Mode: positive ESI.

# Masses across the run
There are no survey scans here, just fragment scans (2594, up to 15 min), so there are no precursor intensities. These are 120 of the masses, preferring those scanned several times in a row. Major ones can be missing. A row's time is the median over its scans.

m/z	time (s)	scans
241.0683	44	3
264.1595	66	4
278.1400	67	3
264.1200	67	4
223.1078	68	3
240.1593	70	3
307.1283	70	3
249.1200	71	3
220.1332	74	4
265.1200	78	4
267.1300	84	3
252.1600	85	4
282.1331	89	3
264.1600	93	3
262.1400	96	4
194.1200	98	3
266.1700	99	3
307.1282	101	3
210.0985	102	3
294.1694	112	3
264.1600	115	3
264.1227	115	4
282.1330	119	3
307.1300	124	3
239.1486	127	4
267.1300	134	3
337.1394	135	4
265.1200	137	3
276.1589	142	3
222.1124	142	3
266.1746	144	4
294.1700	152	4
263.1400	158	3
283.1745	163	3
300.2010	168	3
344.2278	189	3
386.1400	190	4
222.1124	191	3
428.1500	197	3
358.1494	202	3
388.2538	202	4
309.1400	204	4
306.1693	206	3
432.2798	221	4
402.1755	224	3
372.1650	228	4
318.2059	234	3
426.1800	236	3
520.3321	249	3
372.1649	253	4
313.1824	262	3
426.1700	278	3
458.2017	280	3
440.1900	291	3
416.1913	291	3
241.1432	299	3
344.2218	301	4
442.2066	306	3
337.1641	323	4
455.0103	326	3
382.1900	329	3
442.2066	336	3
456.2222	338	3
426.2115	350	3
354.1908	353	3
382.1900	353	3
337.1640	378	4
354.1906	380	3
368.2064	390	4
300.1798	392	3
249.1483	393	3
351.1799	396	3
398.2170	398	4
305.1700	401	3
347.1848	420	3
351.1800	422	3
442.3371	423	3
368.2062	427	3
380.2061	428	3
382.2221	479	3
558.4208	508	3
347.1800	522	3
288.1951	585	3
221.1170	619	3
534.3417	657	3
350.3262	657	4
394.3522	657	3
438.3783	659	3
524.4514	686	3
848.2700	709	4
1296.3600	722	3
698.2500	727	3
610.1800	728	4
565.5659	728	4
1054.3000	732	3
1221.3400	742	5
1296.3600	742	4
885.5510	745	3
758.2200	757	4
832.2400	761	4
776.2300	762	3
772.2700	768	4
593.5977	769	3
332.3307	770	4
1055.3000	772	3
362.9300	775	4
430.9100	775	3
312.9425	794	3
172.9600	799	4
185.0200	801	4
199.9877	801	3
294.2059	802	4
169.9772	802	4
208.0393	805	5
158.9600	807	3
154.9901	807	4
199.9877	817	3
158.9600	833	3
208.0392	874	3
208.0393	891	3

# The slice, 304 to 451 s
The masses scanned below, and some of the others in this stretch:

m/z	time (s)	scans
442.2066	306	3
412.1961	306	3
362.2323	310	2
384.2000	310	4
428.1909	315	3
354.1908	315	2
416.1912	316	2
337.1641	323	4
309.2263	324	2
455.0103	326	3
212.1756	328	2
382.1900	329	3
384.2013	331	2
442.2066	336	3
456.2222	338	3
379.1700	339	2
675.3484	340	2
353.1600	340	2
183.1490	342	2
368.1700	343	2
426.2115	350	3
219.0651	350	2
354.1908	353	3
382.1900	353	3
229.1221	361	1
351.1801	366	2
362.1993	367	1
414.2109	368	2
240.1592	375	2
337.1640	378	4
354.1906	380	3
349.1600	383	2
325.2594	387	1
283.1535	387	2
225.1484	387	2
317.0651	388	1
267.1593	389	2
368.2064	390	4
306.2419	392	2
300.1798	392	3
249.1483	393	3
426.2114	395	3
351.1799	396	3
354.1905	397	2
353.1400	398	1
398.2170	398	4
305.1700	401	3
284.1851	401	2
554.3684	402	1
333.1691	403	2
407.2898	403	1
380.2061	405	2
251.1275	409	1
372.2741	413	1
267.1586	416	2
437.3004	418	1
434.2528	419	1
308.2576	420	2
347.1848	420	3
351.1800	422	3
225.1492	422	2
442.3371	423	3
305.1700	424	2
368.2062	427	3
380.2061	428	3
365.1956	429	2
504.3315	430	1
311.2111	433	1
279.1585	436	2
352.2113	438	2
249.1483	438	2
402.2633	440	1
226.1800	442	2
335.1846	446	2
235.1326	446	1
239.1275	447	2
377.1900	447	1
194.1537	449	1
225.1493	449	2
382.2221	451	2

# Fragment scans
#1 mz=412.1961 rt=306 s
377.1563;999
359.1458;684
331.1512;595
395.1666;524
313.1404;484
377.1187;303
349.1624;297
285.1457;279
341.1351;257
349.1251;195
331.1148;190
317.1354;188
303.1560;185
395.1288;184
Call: Ion formula C20H30NO8+; adduct and structure open. This scan alone may not settle the call.

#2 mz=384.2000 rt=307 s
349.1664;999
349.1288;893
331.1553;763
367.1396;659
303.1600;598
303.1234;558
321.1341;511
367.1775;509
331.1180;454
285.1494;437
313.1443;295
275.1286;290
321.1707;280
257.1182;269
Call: Ion C19H30NO7+, likely [M+NH4]+ of C19H26O7; structure open.

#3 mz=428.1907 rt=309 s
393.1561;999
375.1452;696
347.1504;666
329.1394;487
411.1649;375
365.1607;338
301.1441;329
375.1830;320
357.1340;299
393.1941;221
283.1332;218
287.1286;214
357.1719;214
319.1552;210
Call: Ion formula C20H30NO9+; adduct and structure open. This scan alone may not settle the call.

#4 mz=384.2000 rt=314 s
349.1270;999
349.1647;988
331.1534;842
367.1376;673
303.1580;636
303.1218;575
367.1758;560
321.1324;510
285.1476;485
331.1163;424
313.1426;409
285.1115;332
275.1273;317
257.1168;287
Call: Ion C19H30NO7+, likely [M+NH4]+ of C19H26O7; structure open.
Annotated peaks:
- m/z 257.1168 C16H17O3+
- m/z 275.1273 C16H19O4+
- m/z 285.1115 C17H17O4+
- m/z 285.1476 C18H21O3+
- m/z 303.1218 C17H19O5+
- m/z 303.1580 C18H23O4+
- m/z 313.1426 C19H21O4+
- m/z 321.1324 C17H21O6+
- m/z 331.1534 C19H23O5+ (loss of 2 H2O + NH3)
- m/z 349.1647 C19H25O6+ (loss of H2O + NH3)
- m/z 367.1758 C19H27O7+ (loss of NH3)

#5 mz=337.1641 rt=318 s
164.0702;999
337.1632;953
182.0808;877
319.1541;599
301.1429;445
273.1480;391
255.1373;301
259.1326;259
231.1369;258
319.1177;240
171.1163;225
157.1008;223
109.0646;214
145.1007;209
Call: Ion C18H25O6+, likely [M+H]+ of C18H24O6; structure open.
Annotated peaks:
- m/z 109.0646 C7H9O+
- m/z 145.1007 C11H13+
- m/z 157.1008 C12H13+
- m/z 171.1163 C13H15+
- m/z 231.1369 C15H19O2+
- m/z 255.1373 C17H19O2+
- m/z 259.1326 C16H19O3+ (loss of C2H6O3)
- m/z 273.1480 C17H21O3+ (loss of CH2O2 + H2O)
- m/z 301.1429 C18H21O4+ (loss of 2 H2O)
- m/z 319.1541 C18H23O5+ (loss of H2O)
- m/z 337.1632 C18H25O6+ (precursor)

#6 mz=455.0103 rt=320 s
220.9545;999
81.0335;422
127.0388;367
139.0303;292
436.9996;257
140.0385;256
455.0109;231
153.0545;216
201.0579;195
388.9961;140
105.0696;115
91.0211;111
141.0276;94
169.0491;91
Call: Neutral losses: H2O to 436.9996. Low-mass fragments fit 153.0545 C8H9O3+, 127.0388 C6H7O3+, 105.0696 C8H9+, 81.0335 C5H5O+.

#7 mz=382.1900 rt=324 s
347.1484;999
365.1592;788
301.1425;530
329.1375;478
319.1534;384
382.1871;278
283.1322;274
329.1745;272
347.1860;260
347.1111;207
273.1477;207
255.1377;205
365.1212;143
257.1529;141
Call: Likely metal adduct ion.

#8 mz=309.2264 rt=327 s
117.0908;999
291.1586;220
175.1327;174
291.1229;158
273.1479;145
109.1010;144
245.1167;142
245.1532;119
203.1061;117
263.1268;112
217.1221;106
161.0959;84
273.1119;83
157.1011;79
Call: Ion C15H33O6+, likely [M+H]+ of C15H32O6; structure open. This scan alone may not settle the call.
Annotated peaks:
- m/z 109.1010 C8H13+
- m/z 117.0908 C6H13O2+
- m/z 157.1011 C12H13+
- m/z 161.0959 C11H13O+
- m/z 175.1327 C9H19O3+

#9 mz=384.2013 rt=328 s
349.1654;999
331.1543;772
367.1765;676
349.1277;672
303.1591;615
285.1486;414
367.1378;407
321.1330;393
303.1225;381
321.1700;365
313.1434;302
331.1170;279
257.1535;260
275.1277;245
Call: Ion C19H30NO7+, likely [M+NH4]+ of C19H26O7; structure open.
Annotated peaks:
- m/z 257.1535 C17H21O2+
- m/z 275.1277 C16H19O4+
- m/z 285.1486 C18H21O3+
- m/z 303.1225 C17H19O5+
- m/z 303.1591 C18H23O4+
- m/z 313.1434 C19H21O4+
- m/z 321.1330 C17H21O6+
- m/z 321.1700 C18H25O5+ (loss of CH5NO2)
- m/z 331.1543 C19H23O5+ (loss of 2 H2O + NH3)

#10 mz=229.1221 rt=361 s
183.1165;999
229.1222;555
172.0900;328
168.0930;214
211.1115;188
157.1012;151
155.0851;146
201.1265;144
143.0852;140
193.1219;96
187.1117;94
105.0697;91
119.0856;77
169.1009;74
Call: Ion formula C15H17O2+; adduct and structure open.
Annotated peaks:
- m/z 105.0697 C8H9+
- m/z 119.0856 C9H11+
- m/z 143.0852 C11H11+ (loss of C4H6O2)
- m/z 155.0851 C12H11+ (loss of C3H6O2)
- m/z 157.1012 C12H13+ (loss of C3H4O2)
- m/z 168.0930 C13H12+•
- m/z 169.1009 C13H13+ (loss of C2H4O2)
- m/z 183.1165 C14H15+ (loss of CH2O2)
- m/z 187.1117 C13H15O+ (loss of C2H2O)
- m/z 201.1265 C14H17O+ (loss of CO)
- m/z 211.1115 C15H15O+ (loss of H2O)
- m/z 229.1222 C15H17O2+ (precursor)

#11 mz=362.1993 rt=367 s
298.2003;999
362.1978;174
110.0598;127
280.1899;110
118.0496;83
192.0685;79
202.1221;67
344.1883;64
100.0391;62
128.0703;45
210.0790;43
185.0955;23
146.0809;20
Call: Ion C17H32NO5S+; neutral C17H31NO5S, RDBE 3; structure open.
Annotated peaks:
- m/z 100.0391 C4H6NO2+
- m/z 110.0598 C6H8NO+
- m/z 118.0496 C4H8NO3+
- m/z 128.0703 C6H10NO2+
- m/z 192.0685 C7H14NO3S+
- m/z 210.0790 C7H16NO4S+
- m/z 280.1899 C16H26NO3+
- m/z 298.2003 C16H28NO4+ (loss of CH4OS)
- m/z 344.1883 C17H30NO4S+ (loss of H2O)
- m/z 362.1978 C17H32NO5S+ (precursor)

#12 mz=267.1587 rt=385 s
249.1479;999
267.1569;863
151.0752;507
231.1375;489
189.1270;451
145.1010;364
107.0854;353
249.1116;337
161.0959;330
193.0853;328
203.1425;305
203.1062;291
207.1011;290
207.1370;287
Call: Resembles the [M+H]+ spectrum of parthenolide (C=C1C(=O)OC2C1CCC(C)=CCCC1(C)OC21, m/z 249.1485); the precursor differs by +H2O. (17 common, 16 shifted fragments) Ion formula C15H23O4+. The scaffold is a hypothesis.
Annotated peaks:
- m/z 107.0854 C8H11+
- m/z 145.1010 C11H13+
- m/z 151.0752 C9H11O2+
- m/z 161.0959 C11H13O+
- m/z 189.1270 C13H17O+ (loss of C2H6O3)
- m/z 193.0853 C11H13O3+ (loss of C4H10O)
- m/z 203.1062 C13H15O2+
- m/z 203.1425 C14H19O+ (loss of CH2O2 + H2O)
- m/z 207.1011 C12H15O3+ (loss of C3H8O)
- m/z 207.1370 C13H19O2+ (loss of C2H4O2)
- m/z 231.1375 C15H19O2+ (loss of 2 H2O)
- m/z 249.1479 C15H21O3+ (loss of H2O)
- m/z 267.1569 C15H23O4+ (precursor)

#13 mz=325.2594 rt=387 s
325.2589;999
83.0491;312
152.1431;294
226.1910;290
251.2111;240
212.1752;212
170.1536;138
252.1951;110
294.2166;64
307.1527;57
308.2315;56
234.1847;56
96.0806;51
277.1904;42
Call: Best ion formula, uncertain: C17H33N4O2+.
Annotated peaks:
- m/z 83.0491 C5H7O+
- m/z 96.0806 C6H10N+
- m/z 152.1431 C10H18N+
- m/z 170.1536 C10H20NO+
- m/z 212.1752 C11H22N3O+
- m/z 226.1910 C12H24N3O+ (loss of C5H9NO)
- m/z 234.1847 C15H24NO+ (loss of C2H9N3O)
- m/z 251.2111 C15H27N2O+ (loss of C2H6N2O)
- m/z 252.1951 C15H26NO2+ (loss of C2H7N3)
- m/z 294.2166 C16H28N3O2+ (loss of CH5N)
- m/z 325.2589 C17H33N4O2+ (precursor)

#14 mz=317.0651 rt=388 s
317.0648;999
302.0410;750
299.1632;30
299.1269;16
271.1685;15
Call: Ion formula C16H13O7+; adduct and structure open. Likely class: Flavonoids.
Annotated peaks:
- m/z 302.0410 C15H10O7+•
- m/z 317.0648 C16H13O7+ (precursor)

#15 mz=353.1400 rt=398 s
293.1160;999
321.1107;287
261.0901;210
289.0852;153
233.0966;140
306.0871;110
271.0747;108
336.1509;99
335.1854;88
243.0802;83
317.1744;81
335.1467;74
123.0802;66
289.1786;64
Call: Low-mass fragments fit 123.0802 C8H11O+.

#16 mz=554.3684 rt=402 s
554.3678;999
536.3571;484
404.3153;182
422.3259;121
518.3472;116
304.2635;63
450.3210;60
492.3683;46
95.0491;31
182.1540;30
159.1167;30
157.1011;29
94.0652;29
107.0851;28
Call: Ion formula C30H52NO8+; adduct and structure open.
Annotated peaks:
- m/z 94.0652 C6H8N+
- m/z 95.0491 C6H7O+
- m/z 107.0851 C8H11+
- m/z 157.1011 C12H13+
- m/z 159.1167 C12H15+
- m/z 182.1540 C11H20NO+
- m/z 304.2635 C20H34NO+
- m/z 404.3153 C25H42NO3+
- m/z 422.3259 C25H44NO4+
- m/z 450.3210 C26H44NO5+
- m/z 492.3683 C29H50NO5+ (loss of CH2O3)
- m/z 518.3472 C30H48NO6+ (loss of 2 H2O)
- m/z 536.3571 C30H50NO7+ (loss of H2O)
- m/z 554.3678 C30H52NO8+ (precursor)

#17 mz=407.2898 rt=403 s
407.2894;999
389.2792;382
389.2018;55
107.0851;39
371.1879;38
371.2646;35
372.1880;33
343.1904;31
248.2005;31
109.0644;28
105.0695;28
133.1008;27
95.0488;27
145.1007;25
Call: Ion C23H39N2O4+, likely [M+H]+ of C23H38N2O4; structure open.
Annotated peaks:
- m/z 95.0488 C6H7O+
- m/z 105.0695 C8H9+
- m/z 107.0851 C8H11+
- m/z 109.0644 C7H9O+
- m/z 133.1008 C10H13+
- m/z 145.1007 C11H13+
- m/z 248.2005 C16H26NO+
- m/z 389.2792 C23H37N2O3+ (loss of H2O)
- m/z 407.2894 C23H39N2O4+ (precursor)

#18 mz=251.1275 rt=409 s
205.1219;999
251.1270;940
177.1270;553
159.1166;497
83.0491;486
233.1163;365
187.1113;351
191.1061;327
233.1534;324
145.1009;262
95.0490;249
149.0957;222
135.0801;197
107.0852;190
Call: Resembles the [M+H]+ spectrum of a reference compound (CC(C(=O)O)=C1CCC2(C)CCC(=O)C(C)C2C1=O, m/z 265.1434); the precursor differs by -CH2. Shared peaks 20, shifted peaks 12. That gives C14H18O4 ([M+H]+). The link is tentative.
Annotated peaks:
- m/z 83.0491 C5H7O+
- m/z 95.0490 C6H7O+
- m/z 107.0852 C8H11+
- m/z 135.0801 C9H11O+
- m/z 145.1009 C11H13+
- m/z 149.0957 C10H13O+
- m/z 159.1166 C12H15+ (loss of C2H4O4)
- m/z 177.1270 C12H17O+ (loss of C2H2O3)
- m/z 187.1113 C13H15O+ (loss of CH2O2 + H2O)
- m/z 191.1061 C12H15O2+ (loss of C2H4O2)
- m/z 205.1219 C13H17O2+ (loss of CH2O2)
- m/z 233.1163 C14H17O3+ (loss of H2O)
- m/z 251.1270 C14H19O4+ (precursor)

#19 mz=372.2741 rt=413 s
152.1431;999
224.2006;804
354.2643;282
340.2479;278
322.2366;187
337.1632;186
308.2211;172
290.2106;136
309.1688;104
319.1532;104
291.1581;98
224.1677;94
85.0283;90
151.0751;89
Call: Ion C20H38NO5+, likely [M+H]+ of C20H37NO5; structure open.
Annotated peaks:
- m/z 85.0283 C4H5O2+
- m/z 151.0751 C9H11O2+
- m/z 152.1431 C10H18N+
- m/z 224.2006 C14H26NO+
- m/z 290.2106 C18H28NO2+
- m/z 308.2211 C18H30NO3+
- m/z 322.2366 C19H32NO3+
- m/z 340.2479 C19H34NO4+ (loss of CH4O)
- m/z 354.2643 C20H36NO4+ (loss of H2O)

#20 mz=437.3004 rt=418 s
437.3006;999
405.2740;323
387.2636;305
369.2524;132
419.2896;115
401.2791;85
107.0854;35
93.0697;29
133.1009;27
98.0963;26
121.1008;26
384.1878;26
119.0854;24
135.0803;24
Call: Ion C24H41N2O5+, likely [M+H]+ of C24H40N2O5; structure open.
Annotated peaks:
- m/z 93.0697 C7H9+
- m/z 98.0963 C6H12N+
- m/z 107.0854 C8H11+
- m/z 119.0854 C9H11+
- m/z 121.1008 C9H13+
- m/z 133.1009 C10H13+
- m/z 135.0803 C9H11O+
- m/z 369.2524 C23H33N2O2+
- m/z 387.2636 C23H35N2O3+
- m/z 401.2791 C24H37N2O3+ (loss of 2 H2O)
- m/z 405.2740 C23H37N2O4+ (loss of CH4O)
- m/z 419.2896 C24H39N2O4+ (loss of H2O)
- m/z 437.3006 C24H41N2O5+ (precursor)

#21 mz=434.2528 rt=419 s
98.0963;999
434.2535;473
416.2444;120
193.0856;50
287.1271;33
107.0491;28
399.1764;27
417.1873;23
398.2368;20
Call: Ion C24H36NO6+, likely [M+H]+ of C24H35NO6; structure open.
Possible structures for C24H35NO6 [M+H]+ (probability):
- CC1=CC2OC(=O)C(CN3CCCCC3)C2C(OC(=O)C(C)C)CC(C)(O)C=CC1=O 11%
- none of these 89%
Annotated peaks:
- m/z 98.0963 C6H12N+
- m/z 193.0856 C11H13O3+
- m/z 434.2535 C24H36NO6+ (precursor)

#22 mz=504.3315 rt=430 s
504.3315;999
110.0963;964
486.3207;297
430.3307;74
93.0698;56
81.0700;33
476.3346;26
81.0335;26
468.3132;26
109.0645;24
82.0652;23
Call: Ion formula C29H46NO6+; adduct and structure open.
Annotated peaks:
- m/z 93.0698 C7H9+
- m/z 110.0963 C7H12N+
- m/z 430.3307 C27H44NO3+ (loss of C2H2O3)
- m/z 486.3207 C29H44NO5+ (loss of H2O)
- m/z 504.3315 C29H46NO6+ (precursor)

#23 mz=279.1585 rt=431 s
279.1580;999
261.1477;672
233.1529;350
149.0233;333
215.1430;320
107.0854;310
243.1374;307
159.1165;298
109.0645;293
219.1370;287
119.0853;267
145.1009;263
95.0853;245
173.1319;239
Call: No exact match. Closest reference: parthenolide, C=C1C(=O)OC2C1CCC(C)=CCCC1(C)OC21 ([M+H]+ 249.1485), shifted by +30.0106 (+CH2O). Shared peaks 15, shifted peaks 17. That gives C16H22O4 ([M+H]+). The formula is firmer than the structure.
Annotated peaks:
- m/z 95.0853 C7H11+
- m/z 107.0854 C8H11+
- m/z 109.0645 C7H9O+
- m/z 119.0853 C9H11+
- m/z 145.1009 C11H13+
- m/z 159.1165 C12H15+
- m/z 215.1430 C15H19O+ (loss of CH2O2 + H2O)
- m/z 219.1370 C14H19O2+ (loss of C2H4O2)
- m/z 233.1529 C15H21O2+ (loss of CH2O2)
- m/z 243.1374 C16H19O2+ (loss of 2 H2O)
- m/z 261.1477 C16H21O3+ (loss of H2O)
- m/z 279.1580 C16H23O4+ (precursor)

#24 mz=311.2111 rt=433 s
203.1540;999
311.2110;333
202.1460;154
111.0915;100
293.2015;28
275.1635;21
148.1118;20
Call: Ion formula C20H27N2O+; adduct and structure open.
Annotated peaks:
- m/z 111.0915 C6H11N2+
- m/z 202.1460 C13H18N2+•
- m/z 203.1540 C13H19N2+
- m/z 311.2110 C20H27N2O+ (precursor)

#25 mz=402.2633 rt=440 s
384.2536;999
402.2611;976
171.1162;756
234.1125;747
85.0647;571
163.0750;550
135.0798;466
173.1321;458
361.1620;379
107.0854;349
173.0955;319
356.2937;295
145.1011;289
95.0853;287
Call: Ion C24H36NO4+, likely [M+H]+ of C24H35NO4; structure open.
Annotated peaks:
- m/z 85.0647 C5H9O+
- m/z 95.0853 C7H11+
- m/z 107.0854 C8H11+
- m/z 135.0798 C9H11O+
- m/z 145.1011 C11H13+
- m/z 163.0750 C10H11O2+
- m/z 171.1162 C13H15+
- m/z 173.0955 C12H13O+
- m/z 173.1321 C13H17+
- m/z 234.1125 C13H16NO3+
- m/z 384.2536 C24H34NO3+ (loss of H2O)
- m/z 402.2611 C24H36NO4+ (precursor)

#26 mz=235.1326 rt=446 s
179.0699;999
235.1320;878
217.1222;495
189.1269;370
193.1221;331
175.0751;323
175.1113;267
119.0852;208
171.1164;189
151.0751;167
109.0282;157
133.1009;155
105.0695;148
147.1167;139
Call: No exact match. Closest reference: Terrecyclic Acid, C=C1C(=O)CC2C3CCC(C(=O)O)C12CC3(C)C ([M+H]+ 249.1485), shifted by -14.0157 (-CH2). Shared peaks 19, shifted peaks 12. Formula C14H18O3, [M+H]+. Treat the relationship as a lead only.
Annotated peaks:
- m/z 105.0695 C8H9+
- m/z 119.0852 C9H11+
- m/z 133.1009 C10H13+
- m/z 147.1167 C11H15+ (loss of C3H4O3)
- m/z 151.0751 C9H11O2+ (loss of C5H8O)
- m/z 171.1164 C13H15+ (loss of CH2O2 + H2O)
- m/z 175.0751 C11H11O2+ (loss of C3H8O)
- m/z 175.1113 C12H15O+ (loss of C2H4O2)
- m/z 179.0699 C10H11O3+ (loss of C4H8)
- m/z 189.1269 C13H17O+ (loss of CH2O2)
- m/z 193.1221 C12H17O2+ (loss of C2H2O)
- m/z 217.1222 C14H17O2+ (loss of H2O)
- m/z 235.1320 C14H19O3+ (precursor)

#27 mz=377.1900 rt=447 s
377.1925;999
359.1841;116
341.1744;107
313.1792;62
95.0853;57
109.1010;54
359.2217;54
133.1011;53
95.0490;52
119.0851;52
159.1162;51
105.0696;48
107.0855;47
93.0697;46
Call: Low-mass fragments fit 159.1162 C12H15+, 133.1011 C10H13+, 119.0851 C9H11+, 109.1010 C8H13+, 107.0855 C8H11+, 105.0696 C8H9+, 95.0853 C7H11+, 95.0490 C6H7O+, 93.0697 C7H9+.

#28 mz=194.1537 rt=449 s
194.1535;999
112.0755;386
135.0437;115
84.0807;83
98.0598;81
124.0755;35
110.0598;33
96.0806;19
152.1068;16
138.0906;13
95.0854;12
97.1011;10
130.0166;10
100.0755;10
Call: Ion formula C12H20NO+; adduct and structure open.
Annotated peaks:
- m/z 84.0807 C5H10N+
- m/z 96.0806 C6H10N+ (loss of C6H10O)
- m/z 98.0598 C5H8NO+ (loss of C7H12)
- m/z 110.0598 C6H8NO+ (loss of C6H12)
- m/z 112.0755 C6H10NO+ (loss of C6H10)
- m/z 124.0755 C7H10NO+ (loss of C5H10)
- m/z 152.1068 C9H14NO+ (loss of C3H6)
- m/z 194.1535 C12H20NO+ (precursor)

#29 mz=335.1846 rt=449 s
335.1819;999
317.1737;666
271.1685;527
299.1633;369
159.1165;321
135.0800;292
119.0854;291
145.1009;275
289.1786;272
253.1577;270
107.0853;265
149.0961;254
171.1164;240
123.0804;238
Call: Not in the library, but it fragments like Burrodin (C=C1C(=O)OC2CC(C)C3C(O)CC(=O)C3(C)CC12) offset by +70.0419 = +C4H6O. 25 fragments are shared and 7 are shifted. So [M+H]+ of C19H26O5. The scaffold is a hypothesis.
Annotated peaks:
- m/z 107.0853 C8H11+
- m/z 119.0854 C9H11+
- m/z 123.0804 C8H11O+
- m/z 135.0800 C9H11O+
- m/z 145.1009 C11H13+
- m/z 149.0961 C10H13O+
- m/z 159.1165 C12H15+
- m/z 253.1577 C18H21O+
- m/z 271.1685 C18H23O2+ (loss of CH2O2 + H2O)
- m/z 289.1786 C18H25O3+ (loss of CH2O2)
- m/z 299.1633 C19H23O3+ (loss of 2 H2O)
- m/z 317.1737 C19H25O4+ (loss of H2O)
- m/z 335.1819 C19H27O5+ (precursor)

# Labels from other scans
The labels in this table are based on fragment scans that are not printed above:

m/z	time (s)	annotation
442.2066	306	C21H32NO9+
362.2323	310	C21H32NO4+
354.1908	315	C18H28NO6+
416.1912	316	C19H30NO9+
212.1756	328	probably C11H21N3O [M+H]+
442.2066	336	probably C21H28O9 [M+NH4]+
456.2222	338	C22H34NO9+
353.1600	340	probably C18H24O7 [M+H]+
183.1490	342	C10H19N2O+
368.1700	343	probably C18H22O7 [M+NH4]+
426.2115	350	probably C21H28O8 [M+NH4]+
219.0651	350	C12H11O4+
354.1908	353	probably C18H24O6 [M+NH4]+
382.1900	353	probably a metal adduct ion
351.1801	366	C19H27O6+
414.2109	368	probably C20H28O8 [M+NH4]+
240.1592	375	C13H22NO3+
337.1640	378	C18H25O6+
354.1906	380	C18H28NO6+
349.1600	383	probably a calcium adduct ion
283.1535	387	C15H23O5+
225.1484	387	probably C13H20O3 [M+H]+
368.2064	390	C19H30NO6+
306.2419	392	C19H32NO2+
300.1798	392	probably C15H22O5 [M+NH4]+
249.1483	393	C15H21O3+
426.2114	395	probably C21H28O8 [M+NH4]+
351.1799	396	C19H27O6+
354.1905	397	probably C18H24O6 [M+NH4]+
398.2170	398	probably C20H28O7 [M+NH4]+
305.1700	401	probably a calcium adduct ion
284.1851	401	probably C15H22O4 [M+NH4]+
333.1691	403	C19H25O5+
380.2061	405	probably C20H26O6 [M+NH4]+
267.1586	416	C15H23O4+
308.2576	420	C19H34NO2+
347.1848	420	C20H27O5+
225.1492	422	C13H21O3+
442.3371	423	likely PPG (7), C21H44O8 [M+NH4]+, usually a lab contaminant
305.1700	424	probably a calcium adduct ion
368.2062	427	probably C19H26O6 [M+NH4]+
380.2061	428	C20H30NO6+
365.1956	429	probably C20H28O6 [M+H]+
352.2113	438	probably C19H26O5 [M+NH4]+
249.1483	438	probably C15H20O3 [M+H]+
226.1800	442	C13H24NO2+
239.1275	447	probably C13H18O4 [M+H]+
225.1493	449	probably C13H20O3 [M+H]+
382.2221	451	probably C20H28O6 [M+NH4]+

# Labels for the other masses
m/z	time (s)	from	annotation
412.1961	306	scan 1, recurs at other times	probably C20H30NO8+ (perhaps background, or a peak's tail)
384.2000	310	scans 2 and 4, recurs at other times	probably C19H26O7 [M+NH4]+ (perhaps background, or a peak's tail)
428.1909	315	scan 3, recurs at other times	probably C20H30NO9+ (perhaps background, or a peak's tail)
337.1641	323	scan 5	probably C18H24O6 [M+H]+
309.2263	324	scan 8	probably C15H32O6 [M+H]+
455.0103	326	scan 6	not assigned
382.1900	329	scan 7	probably a metal adduct ion
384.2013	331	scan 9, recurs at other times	probably C19H26O7 [M+NH4]+ (perhaps background, or a peak's tail)
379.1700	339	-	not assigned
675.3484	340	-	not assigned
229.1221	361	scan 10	C15H17O2+
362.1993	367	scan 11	C17H32NO5S+
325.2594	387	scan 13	tentatively C17H33N4O2+
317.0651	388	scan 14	C16H13O7+
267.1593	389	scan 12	C15H23O4+
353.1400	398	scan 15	not assigned
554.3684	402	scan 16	C30H52NO8+
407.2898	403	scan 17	probably C23H38N2O4 [M+H]+
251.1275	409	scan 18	probably C14H18O4 [M+H]+
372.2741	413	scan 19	probably C20H37NO5 [M+H]+
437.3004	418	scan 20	probably C24H40N2O5 [M+H]+
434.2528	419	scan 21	probably C24H35NO6 [M+H]+
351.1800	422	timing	probably [M+H]+ of the molecule that gives 368.2062 (C19H26O6)
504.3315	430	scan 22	C29H46NO6+
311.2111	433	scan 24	C20H27N2O+
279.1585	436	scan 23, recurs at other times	probably C16H22O4 [M+H]+ (perhaps background, or a peak's tail)
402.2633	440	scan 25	probably C24H35NO4 [M+H]+
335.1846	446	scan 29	probably C19H26O5 [M+H]+
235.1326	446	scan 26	probably C14H18O3 [M+H]+
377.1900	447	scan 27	not assigned
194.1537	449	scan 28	C12H20NO+

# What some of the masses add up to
- At 427 s, 2 masses probably come from one molecule, C19H26O6: 368.2062 [M+NH4]+ and 351.1800 [M+H]+.